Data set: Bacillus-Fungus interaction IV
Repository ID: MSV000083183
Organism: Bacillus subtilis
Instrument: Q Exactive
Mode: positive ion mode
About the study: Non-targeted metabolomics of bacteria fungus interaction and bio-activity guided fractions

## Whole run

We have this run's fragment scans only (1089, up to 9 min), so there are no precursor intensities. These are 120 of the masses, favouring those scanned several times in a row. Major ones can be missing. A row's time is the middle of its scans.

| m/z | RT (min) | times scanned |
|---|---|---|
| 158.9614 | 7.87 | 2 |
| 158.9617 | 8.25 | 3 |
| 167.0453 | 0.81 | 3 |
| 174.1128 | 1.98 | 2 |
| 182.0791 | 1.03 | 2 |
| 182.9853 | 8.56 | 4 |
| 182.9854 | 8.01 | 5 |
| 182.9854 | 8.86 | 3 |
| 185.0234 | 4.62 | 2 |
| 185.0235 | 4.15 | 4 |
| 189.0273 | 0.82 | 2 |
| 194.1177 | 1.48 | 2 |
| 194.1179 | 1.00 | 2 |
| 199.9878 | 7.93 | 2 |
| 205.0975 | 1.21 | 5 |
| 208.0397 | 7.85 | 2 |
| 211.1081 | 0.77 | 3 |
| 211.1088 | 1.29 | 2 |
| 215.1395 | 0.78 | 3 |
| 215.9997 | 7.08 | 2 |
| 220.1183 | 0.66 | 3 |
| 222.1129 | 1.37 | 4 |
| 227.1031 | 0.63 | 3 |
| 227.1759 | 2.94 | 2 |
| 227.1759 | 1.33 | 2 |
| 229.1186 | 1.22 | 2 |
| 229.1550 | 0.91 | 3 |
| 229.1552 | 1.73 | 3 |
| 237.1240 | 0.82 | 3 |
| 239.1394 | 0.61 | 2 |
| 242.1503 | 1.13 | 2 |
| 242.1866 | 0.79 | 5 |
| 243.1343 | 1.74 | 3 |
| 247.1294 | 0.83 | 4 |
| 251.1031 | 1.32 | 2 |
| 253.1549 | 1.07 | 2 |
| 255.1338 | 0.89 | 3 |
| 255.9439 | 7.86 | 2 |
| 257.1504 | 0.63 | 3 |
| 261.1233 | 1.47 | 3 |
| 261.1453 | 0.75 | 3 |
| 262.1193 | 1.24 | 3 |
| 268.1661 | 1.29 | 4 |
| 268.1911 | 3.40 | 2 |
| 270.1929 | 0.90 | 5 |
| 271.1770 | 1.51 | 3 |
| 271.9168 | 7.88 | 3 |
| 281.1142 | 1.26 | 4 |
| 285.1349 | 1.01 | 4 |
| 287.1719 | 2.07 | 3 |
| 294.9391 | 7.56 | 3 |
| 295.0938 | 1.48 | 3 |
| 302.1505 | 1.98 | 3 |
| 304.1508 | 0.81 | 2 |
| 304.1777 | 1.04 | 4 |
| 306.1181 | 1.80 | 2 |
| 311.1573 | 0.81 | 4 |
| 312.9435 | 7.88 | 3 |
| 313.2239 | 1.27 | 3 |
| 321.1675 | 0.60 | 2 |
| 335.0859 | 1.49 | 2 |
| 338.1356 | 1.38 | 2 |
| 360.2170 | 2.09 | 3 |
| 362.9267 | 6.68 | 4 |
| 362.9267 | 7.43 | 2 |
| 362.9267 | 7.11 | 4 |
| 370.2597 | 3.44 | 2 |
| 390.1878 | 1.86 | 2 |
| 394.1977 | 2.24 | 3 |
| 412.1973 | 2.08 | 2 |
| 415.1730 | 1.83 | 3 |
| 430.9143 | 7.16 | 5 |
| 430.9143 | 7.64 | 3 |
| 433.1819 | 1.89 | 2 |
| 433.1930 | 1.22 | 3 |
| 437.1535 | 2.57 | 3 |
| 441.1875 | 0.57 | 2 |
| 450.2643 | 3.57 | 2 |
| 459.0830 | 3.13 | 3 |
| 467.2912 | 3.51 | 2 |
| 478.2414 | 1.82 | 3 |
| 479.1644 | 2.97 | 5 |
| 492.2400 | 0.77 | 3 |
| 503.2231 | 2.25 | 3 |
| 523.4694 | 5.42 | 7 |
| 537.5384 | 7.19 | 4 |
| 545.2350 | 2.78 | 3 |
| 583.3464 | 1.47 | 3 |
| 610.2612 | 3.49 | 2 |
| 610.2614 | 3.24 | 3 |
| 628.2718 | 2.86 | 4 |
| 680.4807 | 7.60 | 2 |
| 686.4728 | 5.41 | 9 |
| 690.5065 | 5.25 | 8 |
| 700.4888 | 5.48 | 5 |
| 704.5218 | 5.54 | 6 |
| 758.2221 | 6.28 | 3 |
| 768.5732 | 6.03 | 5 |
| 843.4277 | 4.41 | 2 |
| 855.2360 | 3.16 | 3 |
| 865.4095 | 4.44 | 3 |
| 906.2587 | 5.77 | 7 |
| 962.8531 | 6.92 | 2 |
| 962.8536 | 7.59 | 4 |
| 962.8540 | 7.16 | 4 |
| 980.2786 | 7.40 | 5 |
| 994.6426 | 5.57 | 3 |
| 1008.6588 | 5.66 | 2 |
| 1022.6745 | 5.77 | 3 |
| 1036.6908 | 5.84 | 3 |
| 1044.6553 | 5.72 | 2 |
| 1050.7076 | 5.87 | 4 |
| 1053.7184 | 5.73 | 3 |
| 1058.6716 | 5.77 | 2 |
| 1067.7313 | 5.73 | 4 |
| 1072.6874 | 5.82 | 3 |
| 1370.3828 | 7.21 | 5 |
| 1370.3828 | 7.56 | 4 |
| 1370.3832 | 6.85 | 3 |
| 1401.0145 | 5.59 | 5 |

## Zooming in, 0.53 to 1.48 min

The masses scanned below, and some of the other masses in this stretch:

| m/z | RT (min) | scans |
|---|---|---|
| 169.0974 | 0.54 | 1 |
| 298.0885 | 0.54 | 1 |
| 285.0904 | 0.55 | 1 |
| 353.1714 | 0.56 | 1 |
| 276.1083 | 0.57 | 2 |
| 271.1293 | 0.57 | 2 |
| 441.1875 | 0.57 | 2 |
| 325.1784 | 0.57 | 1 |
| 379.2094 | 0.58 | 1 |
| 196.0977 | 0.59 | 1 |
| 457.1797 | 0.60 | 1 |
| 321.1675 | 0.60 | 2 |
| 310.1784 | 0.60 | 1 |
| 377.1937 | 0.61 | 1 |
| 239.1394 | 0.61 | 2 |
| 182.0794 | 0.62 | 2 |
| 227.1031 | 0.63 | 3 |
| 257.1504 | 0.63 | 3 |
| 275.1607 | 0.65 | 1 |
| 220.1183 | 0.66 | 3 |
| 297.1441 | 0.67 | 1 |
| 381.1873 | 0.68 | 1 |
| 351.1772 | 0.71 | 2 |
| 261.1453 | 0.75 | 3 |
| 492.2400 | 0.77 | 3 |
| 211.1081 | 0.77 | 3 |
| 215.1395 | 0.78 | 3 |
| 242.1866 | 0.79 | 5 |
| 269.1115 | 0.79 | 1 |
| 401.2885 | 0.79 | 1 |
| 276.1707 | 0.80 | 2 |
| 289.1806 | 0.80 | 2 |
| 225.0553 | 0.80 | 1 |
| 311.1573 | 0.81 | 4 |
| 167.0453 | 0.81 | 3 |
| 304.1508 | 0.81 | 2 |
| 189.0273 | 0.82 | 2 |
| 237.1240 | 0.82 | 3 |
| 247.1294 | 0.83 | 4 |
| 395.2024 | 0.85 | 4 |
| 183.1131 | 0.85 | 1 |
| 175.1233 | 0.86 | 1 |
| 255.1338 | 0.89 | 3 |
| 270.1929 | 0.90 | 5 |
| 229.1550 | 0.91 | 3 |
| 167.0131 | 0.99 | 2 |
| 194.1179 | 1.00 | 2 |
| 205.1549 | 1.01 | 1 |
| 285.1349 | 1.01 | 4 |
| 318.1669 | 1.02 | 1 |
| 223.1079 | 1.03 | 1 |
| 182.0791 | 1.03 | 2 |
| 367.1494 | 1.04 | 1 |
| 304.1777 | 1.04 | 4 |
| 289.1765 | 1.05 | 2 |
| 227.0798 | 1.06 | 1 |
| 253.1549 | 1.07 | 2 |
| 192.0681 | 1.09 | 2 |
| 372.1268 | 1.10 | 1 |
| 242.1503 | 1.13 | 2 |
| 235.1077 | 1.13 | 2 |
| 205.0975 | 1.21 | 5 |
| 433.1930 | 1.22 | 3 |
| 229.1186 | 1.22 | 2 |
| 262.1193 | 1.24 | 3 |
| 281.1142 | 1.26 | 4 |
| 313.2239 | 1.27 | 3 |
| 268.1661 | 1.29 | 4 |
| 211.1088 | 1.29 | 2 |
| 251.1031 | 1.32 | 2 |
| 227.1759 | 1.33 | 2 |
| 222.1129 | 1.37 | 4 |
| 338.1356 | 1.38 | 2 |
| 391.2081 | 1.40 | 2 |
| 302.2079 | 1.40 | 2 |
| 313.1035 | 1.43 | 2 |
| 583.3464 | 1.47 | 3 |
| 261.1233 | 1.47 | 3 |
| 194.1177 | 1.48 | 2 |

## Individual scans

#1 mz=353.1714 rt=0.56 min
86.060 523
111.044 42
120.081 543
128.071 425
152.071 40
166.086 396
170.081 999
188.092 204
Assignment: Ion C17H25N2O6+, likely [M+H]+ of C17H24N2O6; structure open.
Peak assignments: 86.060: C4H8NO+; 111.044: C6H7O2+; 120.081: C8H10N+; 128.071: C6H10NO2+; 152.071: C8H10NO2+; 166.086: C9H12NO2+; 170.081: C8H12NO3+; 188.092: C8H14NO4+

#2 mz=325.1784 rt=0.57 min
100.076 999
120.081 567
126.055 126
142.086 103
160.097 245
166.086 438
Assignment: By mass alone: 160.097 C7H14NO3+, 120.081 C8H10N+, 100.076 C5H10NO+. Ranked ion formulas (unconfirmed): C13H29N2O5S+ 0.15.

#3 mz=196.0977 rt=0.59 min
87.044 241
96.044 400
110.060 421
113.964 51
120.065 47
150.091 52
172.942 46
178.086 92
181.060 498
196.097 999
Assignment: Ion formula probably C10H14NO3+. The call may need more than this one scan.
Peak assignments: 87.044: C4H7O2+; 96.044: C5H6NO+; 110.060: C6H8NO+; 120.065: C4H10NO3+; 150.091: C9H12NO+; 178.086: C10H12NO2+; 196.097: C10H14NO3+ precursor

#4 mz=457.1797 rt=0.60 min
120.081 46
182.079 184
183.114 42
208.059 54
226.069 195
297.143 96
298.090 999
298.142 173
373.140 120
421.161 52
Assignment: No confident match or formula.

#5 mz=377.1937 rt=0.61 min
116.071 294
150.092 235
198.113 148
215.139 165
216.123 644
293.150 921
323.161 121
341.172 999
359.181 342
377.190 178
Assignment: Ion C16H29N2O8+, likely [M+H]+ of C16H28N2O8; structure open.
Peak assignments: 116.071: C5H10NO2+; 150.092: C9H12NO+; 198.113: C10H16NO3+; 215.139: C10H19N2O3+; 216.123: C10H18NO4+; 293.150: C15H21N2O4+; 323.161: C16H23N2O5+; 341.172: C16H25N2O6+; 359.181: C16H27N2O7+; 377.190: C16H29N2O8+ precursor
Chance of each structure for C16H28N2O8 [M+H]+: CC(C)C(NCC(=O)C(O)C(O)C(O)CO)C(=O)N1CCCC1C(=O)O (in silico): 9%; CC(C)C(NCC1(O)OC(CO)C(O)C1O)C(=O)N1CCCC1C(=O)O (in silico): 5%; not listed: 86%

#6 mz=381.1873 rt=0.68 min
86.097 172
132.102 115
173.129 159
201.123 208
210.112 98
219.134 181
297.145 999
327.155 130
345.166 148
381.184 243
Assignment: Ion C15H29N2O9+, likely [M+H]+ of C15H28N2O9; structure open. Likely class: Carboxylic acids and derivatives.
Peak assignments: 86.097: C5H12N+; 132.102: C6H14NO2+; 173.129: C8H17N2O2+; 201.123: C9H17N2O3+; 219.134: C9H19N2O4+; 297.145: C14H21N2O5+; 327.155: C15H23N2O6+; 345.166: C15H25N2O7+; 381.184: C15H29N2O9+ precursor

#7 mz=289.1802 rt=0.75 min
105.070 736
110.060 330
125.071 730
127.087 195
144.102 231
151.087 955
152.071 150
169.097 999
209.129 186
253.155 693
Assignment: By mass alone: 127.087 C6H11N2O+, 125.071 C6H9N2O+, 110.060 C6H8NO+, 105.070 C8H9+.

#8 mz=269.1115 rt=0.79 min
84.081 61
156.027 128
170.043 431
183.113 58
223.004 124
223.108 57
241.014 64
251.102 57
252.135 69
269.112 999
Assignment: Ion C10H18N2NaO5+, likely [M+Na]+ of C10H18N2O5; structure open.
Peak assignments: 84.081: C5H10N+; 156.027: C4H7NNaO4+; 170.043: C5H9NNaO4+; 183.113: C9H15N2O2+; 269.112: C10H18N2NaO5+ precursor

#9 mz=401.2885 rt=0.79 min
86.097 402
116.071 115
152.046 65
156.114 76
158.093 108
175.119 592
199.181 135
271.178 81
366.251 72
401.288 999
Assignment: isoleucylleucylarginine, CCC(C)C(N)C(=O)NC(CC(C)C)C(=O)NC(CCCN=C(N)N)C(=O)O or a close isomer (C18H36N6O4, [M+H]+). Likely class: Polypeptides.
Peak assignments: 86.097: C5H12N+; 116.071: C5H10NO2+; 152.046: C6H6N3O2+; 156.114: C7H14N3O+; 158.093: C6H12N3O2+; 175.119: C6H15N4O2+; 199.181: C11H23N2O+; 366.251: C18H32N5O3+; 401.288: C18H37N6O4+ precursor

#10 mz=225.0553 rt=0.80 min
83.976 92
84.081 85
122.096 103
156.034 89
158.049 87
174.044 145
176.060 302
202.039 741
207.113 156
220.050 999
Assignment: Probably not a sample metabolite as such: calcium adduct ion, CaC8H13N2O3+.

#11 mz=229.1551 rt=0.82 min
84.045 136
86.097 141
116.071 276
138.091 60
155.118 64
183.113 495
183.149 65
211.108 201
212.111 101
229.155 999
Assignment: Ion C11H21N2O3+, likely [M+H]+ of C11H20N2O3; structure open.
Peak assignments: 84.045: C4H6NO+; 86.097: C5H12N+; 116.071: C5H10NO2+; 138.091: C8H12NO+; 155.118: C8H15N2O+; 183.113: C9H15N2O2+; 183.149: C10H19N2O+; 229.155: C11H21N2O3+ precursor

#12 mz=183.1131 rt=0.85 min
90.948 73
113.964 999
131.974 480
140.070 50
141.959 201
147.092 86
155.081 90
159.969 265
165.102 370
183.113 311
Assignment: The ion is C9H15N2O2+. This ion alone may not settle the call. Some main peaks are unassigned, so the spectrum may be mixed.

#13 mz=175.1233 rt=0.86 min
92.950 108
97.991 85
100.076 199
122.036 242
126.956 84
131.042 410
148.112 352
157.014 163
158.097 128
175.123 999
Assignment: The ion is C11H15N2+.

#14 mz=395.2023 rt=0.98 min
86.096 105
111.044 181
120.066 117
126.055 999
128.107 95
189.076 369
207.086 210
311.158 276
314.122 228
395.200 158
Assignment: Ion formula probably C16H31N2O9+.
Peak assignments: 86.096: C5H12N+; 111.044: C6H7O2+; 120.066: C4H10NO3+; 126.055: C6H8NO2+; 128.107: C7H14NO+; 189.076: C8H13O5+; 207.086: C8H15O6+; 395.200: C16H31N2O9+ precursor

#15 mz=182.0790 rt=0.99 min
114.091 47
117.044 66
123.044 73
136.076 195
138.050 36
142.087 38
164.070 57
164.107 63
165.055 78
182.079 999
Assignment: Ion formula probably C7H13NNaO3+. A better scan would help confirm this.

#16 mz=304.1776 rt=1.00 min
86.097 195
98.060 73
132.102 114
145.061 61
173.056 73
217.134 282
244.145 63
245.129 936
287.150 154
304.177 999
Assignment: [M+H]+ of C15H21N5O2; probably N=C(N)NCCCC1NC(=O)C(Cc2ccccc2)NC1=O or a near isomer. Likely class: Carboxylic acids and derivatives.
Peak assignments: 86.097: C5H12N+; 98.060: C5H8NO+; 132.102: C6H14NO2+; 217.134: C13H17N2O+; 244.145: C14H18N3O+; 245.129: C14H17N2O2+; 287.150: C15H19N4O2+; 304.177: C15H22N5O2+ precursor

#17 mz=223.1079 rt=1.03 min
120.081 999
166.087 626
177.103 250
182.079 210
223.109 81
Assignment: Putatively Glycyl-L-phenylalanine (C11H14N2O3, [M+H]+): NCC(=O)NC(Cc1ccccc1)C(=O)O.
Peak assignments: 120.081: C8H10N+ phenylalanine immonium; 166.087: C9H12NO2+ from *NC(Cc1ccccc1)C(=O)O; 177.103: C10H13N2O+; 223.109: C11H15N2O3+ precursor

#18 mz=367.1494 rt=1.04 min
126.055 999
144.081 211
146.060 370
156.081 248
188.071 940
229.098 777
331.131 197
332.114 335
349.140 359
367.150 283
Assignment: [M+H]+ of C17H22N2O7; probably 1-beta-D-Glucopyranosyl-L-tryptophan, NC(Cc1cn(C2OC(CO)C(O)C(O)C2O)c2ccccc12)C(=O)O or a near isomer.
Peak assignments: 126.055: C6H8NO2+; 144.081: C10H10N+; 146.060: C9H8NO+; 156.081: C11H10N+; 188.071: C11H10NO2+; 229.098: C13H13N2O2+; 332.114: C17H18NO6+; 349.140: C17H21N2O6+; 367.150: C17H23N2O7+ precursor

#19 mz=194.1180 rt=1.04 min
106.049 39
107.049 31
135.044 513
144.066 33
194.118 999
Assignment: The ion is C11H16NO2+.
Peak assignments: 107.049: C7H7O+; 135.044: C8H7O2+; 194.118: C11H16NO2+ precursor

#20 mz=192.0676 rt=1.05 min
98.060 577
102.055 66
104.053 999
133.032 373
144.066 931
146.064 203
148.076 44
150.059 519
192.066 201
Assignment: By mass alone: 144.066 C6H10NO3+, 102.055 C4H8NO2+, 98.060 C5H8NO+.

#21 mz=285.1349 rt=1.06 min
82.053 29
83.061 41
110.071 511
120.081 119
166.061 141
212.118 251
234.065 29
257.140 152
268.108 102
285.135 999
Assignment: [M+H]+ of C15H16N4O2; probably CYCLO(-HIS-PHE), O=C1NC(Cc2cnc[nH]2)C(=O)NC1Cc1ccccc1 or a near isomer.
Peak assignments: 83.061: C4H7N2+; 110.071: C5H8N3+; 120.081: C8H10N+; 166.061: C7H8N3O2+; 212.118: C13H14N3+; 257.140: C14H17N4O+; 268.108: C15H14N3O2+; 285.135: C15H17N4O2+ precursor

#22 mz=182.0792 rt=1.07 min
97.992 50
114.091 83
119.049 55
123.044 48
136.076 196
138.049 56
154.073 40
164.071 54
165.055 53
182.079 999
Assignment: Ion formula probably C7H13NNaO3+. A better scan would help confirm this.

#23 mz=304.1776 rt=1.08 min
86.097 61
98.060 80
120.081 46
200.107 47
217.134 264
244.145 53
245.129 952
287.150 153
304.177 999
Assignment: [M+H]+ of C15H21N5O2; probably N=C(N)NCCCC1NC(=O)C(Cc2ccccc2)NC1=O or a near isomer. Likely class: Carboxylic acids and derivatives.
Peak assignments: 86.097: C5H12N+; 98.060: C5H8NO+; 120.081: C8H10N+; 200.107: C13H14NO+; 217.134: C13H17N2O+; 244.145: C14H18N3O+; 245.129: C14H17N2O2+; 287.150: C15H19N4O2+; 304.177: C15H22N5O2+ precursor

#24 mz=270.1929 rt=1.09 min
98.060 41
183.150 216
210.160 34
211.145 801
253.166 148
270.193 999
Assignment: [M+H]+ of C12H23N5O2; a weak lead is cyclo(L-Leu-Arg), CC(C)CC1NC(=O)C(CCCNC(=N)N)NC1=O or something close to it.
Peak assignments: 98.060: C5H8NO+; 183.150: C10H19N2O+; 210.160: C11H20N3O+; 211.145: C11H19N2O2+; 253.166: C12H21N4O2+; 270.193: C12H24N5O2+ precursor
Chance of each structure for C12H23N5O2 [M+H]+: cyclo(L-Leu-Arg), CC(C)CC1NC(=O)C(CCCNC(=N)N)NC1=O: 36%; CCC(C)C1NC(=O)C(CCCNC(=N)N)NC1=O (in silico): 8%; not listed: 56%

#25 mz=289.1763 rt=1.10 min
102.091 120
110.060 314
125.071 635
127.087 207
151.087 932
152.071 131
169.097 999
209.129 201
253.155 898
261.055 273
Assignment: Ion C13H25N2O5+, likely [M+H]+ of C13H24N2O5; structure open.
Peak assignments: 102.091: C5H12NO+; 110.060: C6H8NO+; 125.071: C6H9N2O+; 127.087: C6H11N2O+; 151.087: C8H11N2O+; 152.071: C8H10NO2+; 169.097: C8H13N2O2+; 209.129: C11H17N2O2+; 253.155: C13H21N2O3+

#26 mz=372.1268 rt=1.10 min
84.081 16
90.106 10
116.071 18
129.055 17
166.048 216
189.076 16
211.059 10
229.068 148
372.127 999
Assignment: Ranked ion formulas (unconfirmed): C14H23NNaO9+ 0.83. Top candidate: [M+Na]+ of C14H23NO9. Under C14H23NNaO9+: assigned product ions: 229.068 C8H14NaO6+, 189.076 C8H13O5+, 166.048 C6H9NNaO3+, 129.055 C6H9O3+, 116.071 C5H10NO2+, 84.081 C5H10N+.

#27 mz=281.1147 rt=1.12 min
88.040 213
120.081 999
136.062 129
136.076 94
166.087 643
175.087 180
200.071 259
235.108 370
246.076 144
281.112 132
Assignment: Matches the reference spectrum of Asp-Phe. Formula C13H16N2O5, ion [M+H]+, structure NC(CC(=O)O)C(=O)NC(Cc1ccccc1)C(=O)O. No standard was run, so an isomer is possible.
Peak assignments: 88.040: C3H6NO2+; 120.081: C8H10N+ phenylalanine immonium; 166.087: C9H12NO2+ from *NC(Cc1ccccc1)C(=O)O; 175.087: C10H11N2O+; 200.071: C12H10NO2+; 235.108: C12H15N2O3+; 246.076: C13H12NO4+; 281.112: C13H17N2O5+ precursor

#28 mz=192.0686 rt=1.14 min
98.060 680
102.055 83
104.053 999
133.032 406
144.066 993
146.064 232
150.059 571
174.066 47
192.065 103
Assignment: C7H13NO3S, seen as [M+H]+. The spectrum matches N-acetyl-dl-methionine, CSCCC(NC(C)=O)C(=O)O (MSI level 2). The isomer CCCC(=O)NC(CS)C(=O)O fits about as well.
Peak assignments: 98.060: C5H8NO+; 102.055: C4H8NO2+; 104.053: C4H10NS+; 133.032: C5H9O2S+; 144.066: C6H10NO3+; 146.064: C6H12NOS+; 150.059: C5H12NO2S+

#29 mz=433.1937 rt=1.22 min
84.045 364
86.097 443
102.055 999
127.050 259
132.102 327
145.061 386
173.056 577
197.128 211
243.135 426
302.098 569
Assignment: Ion C17H29N4O9+, likely [M+H]+ of C17H28N4O9; structure open.
Peak assignments: 84.045: C4H6NO+; 86.097: C5H12N+; 102.055: C4H8NO2+; 127.050: C5H7N2O2+; 132.102: C6H14NO2+; 145.061: C5H9N2O3+; 173.056: C6H9N2O4+; 197.128: C10H17N2O2+; 243.135: C11H19N2O4+; 302.098: C11H16N3O7+

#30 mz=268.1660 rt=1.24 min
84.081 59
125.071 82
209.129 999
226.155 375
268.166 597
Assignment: The ion is C13H22N3O3+.
Peak assignments: 84.081: C5H10N+; 125.071: C6H9N2O+; 209.129: C11H17N2O2+; 226.155: C11H20N3O2+; 268.166: C13H22N3O3+ precursor

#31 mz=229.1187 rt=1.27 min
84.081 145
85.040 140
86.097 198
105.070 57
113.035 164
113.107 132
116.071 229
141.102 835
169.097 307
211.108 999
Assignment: Ion C10H17N2O4+, likely [M+H]+ of C10H16N2O4; structure open. Likely class: Carboxylic acids and derivatives.
Peak assignments: 84.081: C5H10N+; 85.040: C3H5N2O+; 86.097: C5H12N+; 105.070: C8H9+; 113.035: C4H5N2O2+; 113.107: C6H13N2+; 116.071: C5H10NO2+; 141.102: C7H13N2O+; 169.097: C8H13N2O2+; 211.108: C10H15N2O3+
Chance of each structure for C10H16N2O4 [M+H]+: CC(C)CC1NC(=O)C(CC(=O)O)NC1=O: 21%; 2-(5-butan-2-yl-3,6-dioxopiperazin-2-yl)acetic acid, CCC(C)C1NC(=O)C(CC(=O)O)NC1=O (in silico): 4%; not listed: 75%

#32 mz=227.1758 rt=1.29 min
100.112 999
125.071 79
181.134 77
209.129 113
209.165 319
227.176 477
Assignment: The ion is C12H23N2O2+.
Peak assignments: 100.112: C6H14N+; 125.071: C6H9N2O+; 181.134: C10H17N2O+; 209.165: C12H21N2O+; 227.176: C12H23N2O2+ precursor

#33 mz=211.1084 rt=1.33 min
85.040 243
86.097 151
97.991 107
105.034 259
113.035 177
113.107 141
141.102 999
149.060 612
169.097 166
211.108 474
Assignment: Elutes with scan 31, and together they fit one molecule, C10H16N2O4, as [M+H]+ there and [M+H-H2O]+ here. The ion is then C10H15N2O3+.
Peak assignments: 85.040: C3H5N2O+; 86.097: C5H12N+; 105.034: C7H5O+; 113.035: C4H5N2O2+; 113.107: C6H13N2+; 141.102: C7H13N2O+; 149.060: C9H9O2+; 169.097: C8H13N2O2+; 211.108: C10H15N2O3+ precursor

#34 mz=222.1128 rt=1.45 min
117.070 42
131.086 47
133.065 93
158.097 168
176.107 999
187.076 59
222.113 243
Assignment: Ion C12H16NO3+, likely [M+H]+ of C12H15NO3; structure open.
Peak assignments: 117.070: C9H9+; 131.086: C10H11+; 133.065: C9H9O+; 158.097: C11H12N+; 176.107: C11H14NO+; 187.076: C12H11O2+; 222.113: C12H16NO3+ precursor

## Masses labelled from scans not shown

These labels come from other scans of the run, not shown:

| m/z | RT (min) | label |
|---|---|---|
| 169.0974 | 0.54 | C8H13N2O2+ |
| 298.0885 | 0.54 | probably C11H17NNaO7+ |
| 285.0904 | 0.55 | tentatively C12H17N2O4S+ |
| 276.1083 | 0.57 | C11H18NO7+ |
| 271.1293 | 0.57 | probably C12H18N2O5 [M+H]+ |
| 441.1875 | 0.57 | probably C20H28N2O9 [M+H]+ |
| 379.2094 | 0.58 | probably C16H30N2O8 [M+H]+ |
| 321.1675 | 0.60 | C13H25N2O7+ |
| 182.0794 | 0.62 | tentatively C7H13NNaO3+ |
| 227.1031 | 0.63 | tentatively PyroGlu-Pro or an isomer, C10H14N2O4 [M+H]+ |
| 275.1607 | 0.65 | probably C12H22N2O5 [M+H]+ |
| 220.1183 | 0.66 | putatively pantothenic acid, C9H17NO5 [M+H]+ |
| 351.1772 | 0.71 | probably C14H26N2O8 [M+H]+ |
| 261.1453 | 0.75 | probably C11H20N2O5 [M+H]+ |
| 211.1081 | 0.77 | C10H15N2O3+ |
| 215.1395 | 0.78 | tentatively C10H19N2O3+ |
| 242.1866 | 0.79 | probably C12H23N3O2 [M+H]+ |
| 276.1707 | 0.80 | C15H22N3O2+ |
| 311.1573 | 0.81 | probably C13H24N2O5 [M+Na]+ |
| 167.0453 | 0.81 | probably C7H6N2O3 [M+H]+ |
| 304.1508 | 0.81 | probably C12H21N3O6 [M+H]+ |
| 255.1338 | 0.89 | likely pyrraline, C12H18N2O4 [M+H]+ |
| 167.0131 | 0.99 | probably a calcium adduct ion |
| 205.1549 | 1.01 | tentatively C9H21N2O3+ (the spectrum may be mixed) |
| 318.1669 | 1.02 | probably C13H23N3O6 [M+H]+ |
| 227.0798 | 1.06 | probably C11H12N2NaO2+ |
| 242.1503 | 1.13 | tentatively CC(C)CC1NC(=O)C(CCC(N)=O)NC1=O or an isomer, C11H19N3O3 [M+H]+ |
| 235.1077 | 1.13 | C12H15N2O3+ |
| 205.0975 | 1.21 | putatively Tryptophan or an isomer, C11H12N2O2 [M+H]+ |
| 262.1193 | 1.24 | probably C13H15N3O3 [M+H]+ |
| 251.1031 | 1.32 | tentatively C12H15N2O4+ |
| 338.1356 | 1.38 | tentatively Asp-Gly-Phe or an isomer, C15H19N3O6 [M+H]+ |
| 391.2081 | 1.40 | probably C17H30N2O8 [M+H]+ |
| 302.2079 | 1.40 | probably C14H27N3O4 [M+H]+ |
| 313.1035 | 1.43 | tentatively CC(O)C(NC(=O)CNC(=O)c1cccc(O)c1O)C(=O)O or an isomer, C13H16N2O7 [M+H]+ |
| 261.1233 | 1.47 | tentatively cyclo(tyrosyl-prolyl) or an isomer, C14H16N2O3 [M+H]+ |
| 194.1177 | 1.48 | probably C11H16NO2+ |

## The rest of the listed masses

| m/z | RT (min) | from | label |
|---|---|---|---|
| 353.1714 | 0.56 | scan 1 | probably C17H24N2O6 [M+H]+ |
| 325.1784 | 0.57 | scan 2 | no label |
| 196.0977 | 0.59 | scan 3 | tentatively C10H14NO3+ |
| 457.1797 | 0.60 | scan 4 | no label |
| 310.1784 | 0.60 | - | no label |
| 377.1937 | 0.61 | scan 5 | probably C16H28N2O8 [M+H]+ |
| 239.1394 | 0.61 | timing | probably [M+H-2H2O]+ of the molecule that gives 275.1607 (C12H22N2O5) |
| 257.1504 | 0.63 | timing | probably [M+H-H2O]+ of the molecule that gives 275.1607 (C12H22N2O5) |
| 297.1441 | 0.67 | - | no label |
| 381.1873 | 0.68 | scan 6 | probably C15H28N2O9 [M+H]+ |
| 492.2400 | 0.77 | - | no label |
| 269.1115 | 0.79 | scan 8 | probably C10H18N2O5 [M+Na]+ |
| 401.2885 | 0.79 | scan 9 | isoleucylleucylarginine or an isomer, C18H36N6O4 [M+H]+ |
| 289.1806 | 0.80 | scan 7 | no label |
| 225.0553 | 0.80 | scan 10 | probably a calcium adduct ion |
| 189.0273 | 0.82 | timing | probably [M+Na]+ of the molecule that gives 167.0453 (C7H6N2O3) |
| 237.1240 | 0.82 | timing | probably [M+H-H2O]+ of the molecule that gives 255.1338 (likely pyrraline) |
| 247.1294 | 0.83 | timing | probably [M+H]+ of the molecule that gives 269.1115 (C10H18N2O5) |
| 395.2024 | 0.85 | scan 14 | tentatively C16H31N2O9+ |
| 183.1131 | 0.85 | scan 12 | probably C9H15N2O2+ (the spectrum may be mixed) |
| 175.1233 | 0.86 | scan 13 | probably C11H15N2+ |
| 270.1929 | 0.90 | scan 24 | tentatively cyclo(L-Leu-Arg) or an isomer, C12H23N5O2 [M+H]+ |
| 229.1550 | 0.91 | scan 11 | probably C11H20N2O3 [M+H]+ |
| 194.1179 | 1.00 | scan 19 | C11H16NO2+ |
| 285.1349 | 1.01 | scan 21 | likely CYCLO(-HIS-PHE) or an isomer, C15H16N4O2 [M+H]+ |
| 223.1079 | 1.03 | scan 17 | putatively Glycyl-L-phenylalanine, C11H14N2O3 [M+H]+ |
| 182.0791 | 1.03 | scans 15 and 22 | tentatively C7H13NNaO3+ |
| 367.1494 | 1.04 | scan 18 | likely 1-beta-D-Glucopyranosyl-L-tryptophan or an isomer, C17H22N2O7 [M+H]+ |
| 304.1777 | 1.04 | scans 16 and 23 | likely N=C(N)NCCCC1NC(=O)C(Cc2ccccc2)NC1=O or an isomer, C15H21N5O2 [M+H]+ |
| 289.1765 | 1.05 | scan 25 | probably C13H24N2O5 [M+H]+ |
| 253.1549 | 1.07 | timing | probably [M+H-2H2O]+ of the molecule that gives 289.1765 (C13H24N2O5) |
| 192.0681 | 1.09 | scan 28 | putatively N-acetyl-dl-methionine or an isomer, C7H13NO3S [M+H]+ |
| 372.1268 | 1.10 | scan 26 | no label |
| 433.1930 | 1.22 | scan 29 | probably C17H28N4O9 [M+H]+ |
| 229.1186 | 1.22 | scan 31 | probably C10H16N2O4 [M+H]+ |
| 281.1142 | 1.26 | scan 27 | putatively Asp-Phe, C13H16N2O5 [M+H]+ |
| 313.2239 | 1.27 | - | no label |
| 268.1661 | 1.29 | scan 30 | C13H22N3O3+ |
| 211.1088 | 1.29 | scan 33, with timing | probably [M+H-H2O]+ of the molecule that gives 229.1186 (C10H16N2O4) |
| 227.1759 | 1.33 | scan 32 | C12H23N2O2+ |
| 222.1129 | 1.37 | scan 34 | probably C12H15NO3 [M+H]+ |
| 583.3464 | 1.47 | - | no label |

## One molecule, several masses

- At 0.65 min, 3 masses probably come from one molecule, C12H22N2O5: 275.1607 [M+H]+, 257.1504 [M+H-H2O]+ and 239.1394 [M+H-2H2O]+.
- At 0.79 min, 2 masses probably come from one molecule, C10H18N2O5: 269.1115 [M+Na]+ and 247.1294 [M+H]+.
- At 0.81 min, 2 masses probably come from one molecule, C7H6N2O3: 167.0453 [M+H]+ and 189.0273 [M+Na]+.
- At 0.89 min, 2 masses probably come from one molecule, likely pyrraline (C12H18N2O4): 255.1338 [M+H]+ and 237.1240 [M+H-H2O]+.
- At 1.05 min, 2 masses probably come from one molecule, C13H24N2O5: 289.1765 [M+H]+ and 253.1549 [M+H-2H2O]+.
- At 1.22 min, 2 masses probably come from one molecule, C10H16N2O4: 229.1186 [M+H]+ and 211.1088 [M+H-H2O]+.